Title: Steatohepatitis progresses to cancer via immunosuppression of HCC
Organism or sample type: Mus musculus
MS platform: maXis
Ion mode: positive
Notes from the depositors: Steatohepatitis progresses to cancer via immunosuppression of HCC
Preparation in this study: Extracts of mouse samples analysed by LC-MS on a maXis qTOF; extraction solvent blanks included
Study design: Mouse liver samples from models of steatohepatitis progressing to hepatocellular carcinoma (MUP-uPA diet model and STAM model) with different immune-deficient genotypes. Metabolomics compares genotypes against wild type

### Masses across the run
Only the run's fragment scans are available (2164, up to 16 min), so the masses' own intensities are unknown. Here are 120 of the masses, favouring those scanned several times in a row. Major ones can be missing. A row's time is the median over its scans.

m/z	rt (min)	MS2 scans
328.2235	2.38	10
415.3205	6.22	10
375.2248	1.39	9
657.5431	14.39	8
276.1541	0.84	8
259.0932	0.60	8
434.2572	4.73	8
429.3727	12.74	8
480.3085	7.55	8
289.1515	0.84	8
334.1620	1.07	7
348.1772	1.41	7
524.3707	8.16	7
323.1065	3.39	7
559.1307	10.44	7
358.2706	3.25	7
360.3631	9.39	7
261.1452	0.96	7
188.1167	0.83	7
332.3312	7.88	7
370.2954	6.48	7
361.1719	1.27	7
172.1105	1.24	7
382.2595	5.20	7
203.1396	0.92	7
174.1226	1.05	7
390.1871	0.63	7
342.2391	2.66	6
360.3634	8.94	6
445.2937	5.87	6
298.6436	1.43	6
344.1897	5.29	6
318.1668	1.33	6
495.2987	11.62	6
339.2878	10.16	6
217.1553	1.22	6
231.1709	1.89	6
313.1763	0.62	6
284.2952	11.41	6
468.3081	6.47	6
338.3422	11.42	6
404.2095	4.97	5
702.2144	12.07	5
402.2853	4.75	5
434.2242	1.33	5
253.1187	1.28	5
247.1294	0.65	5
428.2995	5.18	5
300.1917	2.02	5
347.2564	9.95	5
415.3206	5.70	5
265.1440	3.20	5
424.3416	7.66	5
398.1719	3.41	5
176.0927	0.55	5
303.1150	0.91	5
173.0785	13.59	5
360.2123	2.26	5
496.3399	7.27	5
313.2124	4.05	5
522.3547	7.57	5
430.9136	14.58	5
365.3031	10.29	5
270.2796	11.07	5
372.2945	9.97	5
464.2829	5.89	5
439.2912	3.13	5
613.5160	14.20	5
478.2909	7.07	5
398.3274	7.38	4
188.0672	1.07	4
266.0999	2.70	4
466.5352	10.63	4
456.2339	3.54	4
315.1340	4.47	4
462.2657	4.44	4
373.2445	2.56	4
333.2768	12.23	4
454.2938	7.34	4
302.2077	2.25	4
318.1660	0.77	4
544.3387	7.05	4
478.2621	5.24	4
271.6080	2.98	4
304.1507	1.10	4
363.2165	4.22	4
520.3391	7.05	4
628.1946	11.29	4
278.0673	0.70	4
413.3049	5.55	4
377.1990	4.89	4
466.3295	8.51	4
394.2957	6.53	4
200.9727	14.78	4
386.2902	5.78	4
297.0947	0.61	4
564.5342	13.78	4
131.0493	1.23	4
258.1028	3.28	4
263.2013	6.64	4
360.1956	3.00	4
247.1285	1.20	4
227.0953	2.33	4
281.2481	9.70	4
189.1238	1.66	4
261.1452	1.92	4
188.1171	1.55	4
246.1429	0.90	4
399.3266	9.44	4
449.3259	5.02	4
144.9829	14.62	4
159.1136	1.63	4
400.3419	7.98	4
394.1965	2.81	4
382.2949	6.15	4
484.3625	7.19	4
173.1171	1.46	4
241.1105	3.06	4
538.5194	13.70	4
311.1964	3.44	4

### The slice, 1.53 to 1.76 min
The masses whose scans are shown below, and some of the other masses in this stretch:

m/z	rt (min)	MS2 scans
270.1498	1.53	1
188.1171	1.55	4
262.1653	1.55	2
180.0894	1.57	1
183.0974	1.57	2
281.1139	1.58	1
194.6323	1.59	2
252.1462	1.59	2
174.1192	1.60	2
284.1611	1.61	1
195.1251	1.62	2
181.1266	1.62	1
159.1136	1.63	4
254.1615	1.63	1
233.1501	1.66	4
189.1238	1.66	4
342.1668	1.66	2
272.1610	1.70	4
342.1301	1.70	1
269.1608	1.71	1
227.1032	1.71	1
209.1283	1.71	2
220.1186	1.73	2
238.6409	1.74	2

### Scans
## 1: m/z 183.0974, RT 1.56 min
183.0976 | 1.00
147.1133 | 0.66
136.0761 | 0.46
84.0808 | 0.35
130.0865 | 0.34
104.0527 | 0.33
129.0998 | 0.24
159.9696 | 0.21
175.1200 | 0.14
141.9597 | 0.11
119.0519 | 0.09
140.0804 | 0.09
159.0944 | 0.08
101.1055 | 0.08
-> No confident formula. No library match.

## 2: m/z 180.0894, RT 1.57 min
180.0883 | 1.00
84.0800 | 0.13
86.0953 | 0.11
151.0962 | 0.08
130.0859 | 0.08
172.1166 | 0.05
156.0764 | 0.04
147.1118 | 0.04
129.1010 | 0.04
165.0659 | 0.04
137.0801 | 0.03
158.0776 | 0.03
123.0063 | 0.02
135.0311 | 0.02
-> Losses from the precursor: C2H7N to 135.0311. Fragments with one fitting formula: 86.0953 C5H12N+, 84.0800 C5H10N+. No confident formula. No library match.

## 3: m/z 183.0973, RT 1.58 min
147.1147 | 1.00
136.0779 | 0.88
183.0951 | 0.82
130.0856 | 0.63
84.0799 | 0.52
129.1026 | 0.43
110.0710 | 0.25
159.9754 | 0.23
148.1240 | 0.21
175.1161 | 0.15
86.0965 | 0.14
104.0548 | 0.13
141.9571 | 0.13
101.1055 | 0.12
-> No confident formula. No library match.

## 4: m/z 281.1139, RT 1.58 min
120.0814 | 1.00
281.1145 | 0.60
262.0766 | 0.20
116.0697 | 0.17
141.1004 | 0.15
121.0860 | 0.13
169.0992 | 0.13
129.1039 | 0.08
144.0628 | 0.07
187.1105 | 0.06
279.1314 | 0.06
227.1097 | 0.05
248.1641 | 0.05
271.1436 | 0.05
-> Ion formula probably C13H17N2O5+.
Structure candidates for C13H16N2O5 [M+H]+, most likely first:
H-phe-asp-oh, NC(Cc1ccccc1)C(=O)NC(CC(=O)O)C(=O)O 0.38
Asp-Phe, NC(CC(=O)O)C(=O)NC(Cc1ccccc1)C(=O)O 0.03
none of these 0.59

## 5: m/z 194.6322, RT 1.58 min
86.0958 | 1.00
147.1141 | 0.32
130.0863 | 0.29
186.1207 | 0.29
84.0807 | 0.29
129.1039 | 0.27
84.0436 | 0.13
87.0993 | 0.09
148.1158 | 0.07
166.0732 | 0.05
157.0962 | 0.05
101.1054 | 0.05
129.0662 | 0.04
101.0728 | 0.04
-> No confident formula. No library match.

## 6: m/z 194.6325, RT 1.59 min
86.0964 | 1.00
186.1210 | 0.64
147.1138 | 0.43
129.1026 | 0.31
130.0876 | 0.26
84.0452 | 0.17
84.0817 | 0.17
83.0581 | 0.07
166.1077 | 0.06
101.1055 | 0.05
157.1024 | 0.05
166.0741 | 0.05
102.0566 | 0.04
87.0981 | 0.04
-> No confident formula. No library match.

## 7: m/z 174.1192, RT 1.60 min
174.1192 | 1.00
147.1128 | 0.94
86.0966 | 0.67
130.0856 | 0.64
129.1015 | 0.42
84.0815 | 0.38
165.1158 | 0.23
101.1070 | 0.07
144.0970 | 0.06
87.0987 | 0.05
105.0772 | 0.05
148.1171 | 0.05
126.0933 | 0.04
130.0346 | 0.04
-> Fragments with one fitting formula: 101.1070 C5H13N2+. No confident formula. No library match.

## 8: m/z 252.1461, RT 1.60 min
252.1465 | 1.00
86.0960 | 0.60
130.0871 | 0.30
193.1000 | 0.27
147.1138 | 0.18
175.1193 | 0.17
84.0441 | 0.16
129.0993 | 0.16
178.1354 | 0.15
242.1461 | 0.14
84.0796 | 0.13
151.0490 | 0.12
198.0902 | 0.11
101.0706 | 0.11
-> Ion formula probably C10H22NO6+. The call may need more than this one scan.

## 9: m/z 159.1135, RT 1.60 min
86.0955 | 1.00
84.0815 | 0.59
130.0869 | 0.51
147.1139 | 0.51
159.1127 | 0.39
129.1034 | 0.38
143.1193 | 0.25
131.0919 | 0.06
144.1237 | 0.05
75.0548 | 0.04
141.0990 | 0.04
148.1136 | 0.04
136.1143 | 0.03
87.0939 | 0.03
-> Likely formula C7H14N2O2 ([M+H]+, ion C7H15N2O2+).
Structure candidates for C7H14N2O2 [M+H]+, most likely first:
NCCCCCNC(=O)C=O (in silico) 0.16
CC(=O)C(=O)NCCCCN (in silico) 0.04
none of these 0.80

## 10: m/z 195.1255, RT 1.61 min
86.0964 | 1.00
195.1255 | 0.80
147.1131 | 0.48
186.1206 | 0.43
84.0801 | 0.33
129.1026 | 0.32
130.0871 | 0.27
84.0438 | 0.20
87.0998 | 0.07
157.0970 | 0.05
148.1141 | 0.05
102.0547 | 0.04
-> Fragments with one fitting formula: 86.0964 C5H12N+, 84.0801 C5H10N+. No confident formula. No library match.

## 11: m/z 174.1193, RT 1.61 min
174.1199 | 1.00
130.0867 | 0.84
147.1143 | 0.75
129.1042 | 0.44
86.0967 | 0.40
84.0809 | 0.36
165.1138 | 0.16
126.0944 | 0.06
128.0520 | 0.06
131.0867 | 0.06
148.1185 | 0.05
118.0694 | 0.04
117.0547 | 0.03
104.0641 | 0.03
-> No confident formula. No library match.

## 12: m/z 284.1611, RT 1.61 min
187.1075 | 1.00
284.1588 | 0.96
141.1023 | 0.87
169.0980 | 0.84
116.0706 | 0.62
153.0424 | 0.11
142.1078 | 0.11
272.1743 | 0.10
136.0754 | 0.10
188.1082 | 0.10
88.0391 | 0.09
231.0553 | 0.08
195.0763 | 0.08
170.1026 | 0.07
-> Likely formula C13H21N3O4 ([M+H]+, ion C13H22N3O4+).
Structure candidates for C13H21N3O4 [M+H]+, most likely first:
Ala-Pro-Pro, CC(N)C(=O)N1CCCC1C(=O)N1CCCC1C(=O)O 0.33
Pro-Ala-Pro, CC(NC(=O)C1CCCN1)C(=O)N1CCCC1C(=O)O 0.06
none of these 0.61

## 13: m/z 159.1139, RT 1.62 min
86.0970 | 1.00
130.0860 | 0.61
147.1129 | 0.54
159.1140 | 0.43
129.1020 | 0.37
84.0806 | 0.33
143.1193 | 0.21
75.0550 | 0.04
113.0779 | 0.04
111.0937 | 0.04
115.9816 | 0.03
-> Likely formula C7H14N2O2 ([M+H]+, ion C7H15N2O2+).
Structure candidates for C7H14N2O2 [M+H]+, most likely first:
NCCCCCNC(=O)C=O (in silico) 0.16
CC(=O)C(=O)NCCCCN (in silico) 0.04
none of these 0.80

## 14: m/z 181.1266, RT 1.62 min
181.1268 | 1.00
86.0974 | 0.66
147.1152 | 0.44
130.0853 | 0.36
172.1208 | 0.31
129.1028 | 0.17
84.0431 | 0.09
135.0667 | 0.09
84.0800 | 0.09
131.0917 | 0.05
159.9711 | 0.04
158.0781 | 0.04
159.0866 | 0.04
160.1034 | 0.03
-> No confident formula. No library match.

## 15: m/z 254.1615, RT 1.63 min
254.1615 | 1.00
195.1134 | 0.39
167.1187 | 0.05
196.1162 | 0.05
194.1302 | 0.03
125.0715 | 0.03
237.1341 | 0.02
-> Likely formula C11H19N5O2 ([M+H]+, ion C11H20N5O2+). Class: Carboxylic acids and derivatives.
Structure candidates for C11H19N5O2 [M+H]+, most likely first:
Verpacamide A, NC(N)=NCCCC1NC(=O)C2CCCN2C1=O 0.59
none of these 0.41

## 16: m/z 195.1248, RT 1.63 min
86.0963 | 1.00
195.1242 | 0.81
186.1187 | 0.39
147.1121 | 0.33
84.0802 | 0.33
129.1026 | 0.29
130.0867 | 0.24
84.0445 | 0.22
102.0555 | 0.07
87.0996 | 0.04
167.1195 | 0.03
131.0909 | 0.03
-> Fragments with one fitting formula: 86.0963 C5H12N+, 84.0802 C5H10N+. No confident formula. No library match.

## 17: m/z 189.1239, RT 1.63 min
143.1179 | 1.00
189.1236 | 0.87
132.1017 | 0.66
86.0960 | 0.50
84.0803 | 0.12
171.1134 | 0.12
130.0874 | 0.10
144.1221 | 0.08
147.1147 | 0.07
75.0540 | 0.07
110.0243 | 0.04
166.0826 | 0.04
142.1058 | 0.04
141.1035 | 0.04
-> Likely formula C8H16N2O3 ([M+H]+, ion C8H17N2O3+). Class: Carboxylic acids and derivatives.
Structure candidates for C8H16N2O3 [M+H]+, most likely first:
Gly-Ile, CCC(C)C(NC(=O)CN)C(=O)O 0.17
none of these 0.83

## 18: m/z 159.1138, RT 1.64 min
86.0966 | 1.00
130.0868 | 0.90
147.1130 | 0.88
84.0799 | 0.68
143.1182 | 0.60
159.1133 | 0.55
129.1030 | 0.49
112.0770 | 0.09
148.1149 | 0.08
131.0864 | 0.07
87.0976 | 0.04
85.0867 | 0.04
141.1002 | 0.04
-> Losses from the precursor: CH2O to 129.1030. Likely formula C7H14N2O2 ([M+H]+, ion C7H15N2O2+).
Structure candidates for C7H14N2O2 [M+H]+, most likely first:
NCCCCCNC(=O)C=O (in silico) 0.16
CC(=O)C(=O)NCCCCN (in silico) 0.04
none of these 0.80

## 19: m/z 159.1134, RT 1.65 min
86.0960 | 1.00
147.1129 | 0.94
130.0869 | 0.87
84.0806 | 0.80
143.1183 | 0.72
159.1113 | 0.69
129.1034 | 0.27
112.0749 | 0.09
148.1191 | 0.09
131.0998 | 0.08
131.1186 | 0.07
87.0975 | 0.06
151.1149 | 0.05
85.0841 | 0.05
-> Losses from the precursor: CH2O to 129.1034, C2H5NO2 to 84.0806. Likely formula C7H14N2O2 ([M+H]+, ion C7H15N2O2+).
Structure candidates for C7H14N2O2 [M+H]+, most likely first:
NCCCCCNC(=O)C=O (in silico) 0.16
CC(=O)C(=O)NCCCCN (in silico) 0.04
none of these 0.80

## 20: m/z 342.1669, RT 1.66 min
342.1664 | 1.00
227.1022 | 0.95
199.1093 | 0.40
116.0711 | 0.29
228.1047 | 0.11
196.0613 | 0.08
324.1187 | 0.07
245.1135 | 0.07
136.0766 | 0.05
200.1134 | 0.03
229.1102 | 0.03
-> Likely formula C15H23N3O6 ([M+H]+, ion C15H24N3O6+).
Structure candidates for C15H23N3O6 [M+H]+, most likely first:
Pro-Glu-Pro, O=C(O)CCC(NC(=O)C1CCCN1)C(=O)N1CCCC1C(=O)O 0.24
none of these 0.76

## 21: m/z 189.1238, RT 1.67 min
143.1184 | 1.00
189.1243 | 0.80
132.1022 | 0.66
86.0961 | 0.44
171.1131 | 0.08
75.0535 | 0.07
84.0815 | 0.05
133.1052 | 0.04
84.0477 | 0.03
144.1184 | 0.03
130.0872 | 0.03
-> Likely formula C8H16N2O3 ([M+H]+, ion C8H17N2O3+).
Structure candidates for C8H16N2O3 [M+H]+, most likely first:
Gly-Ile, CCC(C)C(NC(=O)CN)C(=O)O 0.17
none of these 0.83

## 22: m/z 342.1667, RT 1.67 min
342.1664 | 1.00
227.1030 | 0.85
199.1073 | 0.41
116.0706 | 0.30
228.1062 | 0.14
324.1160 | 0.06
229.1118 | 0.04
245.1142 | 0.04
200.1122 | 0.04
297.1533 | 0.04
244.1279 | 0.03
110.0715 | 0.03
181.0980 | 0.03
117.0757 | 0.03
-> Likely formula C15H23N3O6 ([M+H]+, ion C15H24N3O6+).
Structure candidates for C15H23N3O6 [M+H]+, most likely first:
Pro-Glu-Pro, O=C(O)CCC(NC(=O)C1CCCN1)C(=O)N1CCCC1C(=O)O 0.24
none of these 0.76

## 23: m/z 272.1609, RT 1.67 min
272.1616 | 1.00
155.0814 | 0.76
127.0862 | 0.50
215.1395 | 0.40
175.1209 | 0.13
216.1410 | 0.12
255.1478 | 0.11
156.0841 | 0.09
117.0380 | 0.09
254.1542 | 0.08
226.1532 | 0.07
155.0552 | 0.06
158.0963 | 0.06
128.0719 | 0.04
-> Tentatively Gly-Pro-Val, CC(C)C(NC(=O)C1CCCN1C(=O)CN)C(=O)O or a related isomer (C12H21N3O4, [M+H]+).

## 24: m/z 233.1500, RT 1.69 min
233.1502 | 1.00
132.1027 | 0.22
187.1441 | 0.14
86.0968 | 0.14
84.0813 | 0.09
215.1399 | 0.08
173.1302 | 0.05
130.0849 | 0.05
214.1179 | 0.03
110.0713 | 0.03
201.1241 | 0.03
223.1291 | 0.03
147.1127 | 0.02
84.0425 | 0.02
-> Likely formula C10H20N2O4 ([M+H]+, ion C10H21N2O4+).
Structure candidates for C10H20N2O4 [M+H]+, most likely first:
Threonylleucine, CC(C)CC(NC(=O)C(N)C(C)O)C(=O)O 0.06
Thr-Ile, CCC(C)C(NC(=O)C(N)C(C)O)C(=O)O 0.04
none of these 0.90

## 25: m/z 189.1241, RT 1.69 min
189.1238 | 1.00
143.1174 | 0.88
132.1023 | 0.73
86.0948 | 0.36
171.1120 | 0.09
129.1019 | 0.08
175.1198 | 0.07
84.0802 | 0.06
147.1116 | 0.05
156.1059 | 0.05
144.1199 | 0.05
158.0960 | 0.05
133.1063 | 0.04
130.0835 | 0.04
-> Likely formula C8H16N2O3 ([M+H]+, ion C8H17N2O3+). Class: Carboxylic acids and derivatives.
Structure candidates for C8H16N2O3 [M+H]+, most likely first:
Gly-Ile, CCC(C)C(NC(=O)CN)C(=O)O 0.17
none of these 0.83

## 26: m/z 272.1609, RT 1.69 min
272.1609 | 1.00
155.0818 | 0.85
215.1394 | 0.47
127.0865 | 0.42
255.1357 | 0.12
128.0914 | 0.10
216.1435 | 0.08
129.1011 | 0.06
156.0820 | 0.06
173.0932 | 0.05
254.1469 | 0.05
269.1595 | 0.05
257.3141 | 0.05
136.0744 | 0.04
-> Losses from the precursor: NH3 to 255.1357. Tentatively Gly-Pro-Val, CC(C)C(NC(=O)C1CCCN1C(=O)CN)C(=O)O or a related isomer (C12H21N3O4, [M+H]+).

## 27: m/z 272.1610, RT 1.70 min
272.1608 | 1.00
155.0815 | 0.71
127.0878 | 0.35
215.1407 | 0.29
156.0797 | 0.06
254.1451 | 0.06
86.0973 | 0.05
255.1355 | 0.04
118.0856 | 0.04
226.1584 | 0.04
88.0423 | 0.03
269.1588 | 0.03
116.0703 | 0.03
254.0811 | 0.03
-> Tentatively Gly-Pro-Val, CC(C)C(NC(=O)C1CCCN1C(=O)CN)C(=O)O or a related isomer (C12H21N3O4, [M+H]+).

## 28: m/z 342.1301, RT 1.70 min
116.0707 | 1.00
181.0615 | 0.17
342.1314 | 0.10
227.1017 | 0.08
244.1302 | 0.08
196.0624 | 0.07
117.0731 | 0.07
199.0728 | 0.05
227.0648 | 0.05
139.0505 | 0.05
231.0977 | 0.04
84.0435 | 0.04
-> Ion formula probably C14H20N3O7+.
Structure candidates, most likely first:
Glu-Asp-Pro, NC(CCC(=O)O)C(=O)NC(CC(=O)O)C(=O)N1CCCC1C(=O)O as [M+H-H2O]+ 0.09
O=C(O)CC(NC(=O)C1CCC(=O)N1)C(=O)N1CCCC1C(=O)O as [M+H]+ (in silico) 0.03
none of these 0.88

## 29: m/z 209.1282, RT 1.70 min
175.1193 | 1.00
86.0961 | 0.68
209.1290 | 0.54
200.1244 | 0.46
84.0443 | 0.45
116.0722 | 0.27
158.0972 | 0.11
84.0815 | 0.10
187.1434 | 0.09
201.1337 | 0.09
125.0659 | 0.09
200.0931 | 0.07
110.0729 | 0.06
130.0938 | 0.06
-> Fragments with one fitting formula: 116.0722 C5H10NO2+, 86.0961 C5H12N+, 84.0815 C5H10N+. No confident formula. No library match.

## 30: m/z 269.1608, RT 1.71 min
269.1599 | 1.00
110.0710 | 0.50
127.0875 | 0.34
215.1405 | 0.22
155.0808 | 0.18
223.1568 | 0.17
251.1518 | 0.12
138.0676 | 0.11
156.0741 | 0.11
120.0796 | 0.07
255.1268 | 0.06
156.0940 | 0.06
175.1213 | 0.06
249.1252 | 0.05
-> Losses from the precursor: H2O to 251.1518, CH2O2 to 223.1568. Likely formula C12H20N4O3 ([M+H]+, ion C12H21N4O3+). Class: Carboxylic acids and derivatives.

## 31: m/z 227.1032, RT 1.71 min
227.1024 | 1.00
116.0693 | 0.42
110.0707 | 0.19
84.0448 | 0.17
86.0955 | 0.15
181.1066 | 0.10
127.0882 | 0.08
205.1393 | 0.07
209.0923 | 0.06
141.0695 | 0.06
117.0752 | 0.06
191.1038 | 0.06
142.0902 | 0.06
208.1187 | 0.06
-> Losses from the precursor: H2O to 209.0923. Likely formula C10H14N2O4 ([M+H]+, ion C10H15N2O4+).

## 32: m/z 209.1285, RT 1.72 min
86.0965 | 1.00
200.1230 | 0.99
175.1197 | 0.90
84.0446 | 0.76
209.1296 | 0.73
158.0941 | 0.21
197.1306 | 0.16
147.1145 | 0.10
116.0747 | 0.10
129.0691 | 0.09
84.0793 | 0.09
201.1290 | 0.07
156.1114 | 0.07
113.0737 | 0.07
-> Fragments with one fitting formula: 86.0965 C5H12N+, 84.0793 C5H10N+. No confident formula. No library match.

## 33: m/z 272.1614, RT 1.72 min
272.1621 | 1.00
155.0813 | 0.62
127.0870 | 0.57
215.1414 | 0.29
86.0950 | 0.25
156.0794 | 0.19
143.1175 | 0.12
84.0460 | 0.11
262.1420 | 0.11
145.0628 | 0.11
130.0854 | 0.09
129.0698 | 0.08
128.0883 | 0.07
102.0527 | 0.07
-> Losses from the precursor: C5H7NO3 to 143.1175. Likely formula C12H21N3O4 ([M+H]+, ion C12H22N3O4+). This scan alone may not settle the call.

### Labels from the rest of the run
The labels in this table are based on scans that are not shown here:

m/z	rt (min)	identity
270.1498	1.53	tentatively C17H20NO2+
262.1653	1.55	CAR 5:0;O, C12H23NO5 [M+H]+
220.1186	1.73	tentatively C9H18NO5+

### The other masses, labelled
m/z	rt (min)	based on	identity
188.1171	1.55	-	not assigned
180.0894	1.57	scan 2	not assigned
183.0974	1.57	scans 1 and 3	not assigned
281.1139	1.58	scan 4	tentatively C13H17N2O5+
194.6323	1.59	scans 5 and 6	not assigned
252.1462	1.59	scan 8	tentatively C10H22NO6+
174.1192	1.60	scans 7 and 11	not assigned
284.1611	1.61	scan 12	probably C13H21N3O4 [M+H]+
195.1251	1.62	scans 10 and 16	not assigned
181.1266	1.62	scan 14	not assigned
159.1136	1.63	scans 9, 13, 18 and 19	probably C7H14N2O2 [M+H]+
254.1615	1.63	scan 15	probably C11H19N5O2 [M+H]+
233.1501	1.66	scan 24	probably C10H20N2O4 [M+H]+
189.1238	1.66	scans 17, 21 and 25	probably C8H16N2O3 [M+H]+
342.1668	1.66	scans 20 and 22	probably C15H23N3O6 [M+H]+
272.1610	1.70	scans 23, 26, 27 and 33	tentatively Gly-Pro-Val or an isomer, C12H21N3O4 [M+H]+
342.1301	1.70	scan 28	tentatively C14H20N3O7+
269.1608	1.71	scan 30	probably C12H20N4O3 [M+H]+
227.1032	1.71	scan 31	probably C10H14N2O4 [M+H]+
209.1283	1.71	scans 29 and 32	not assigned
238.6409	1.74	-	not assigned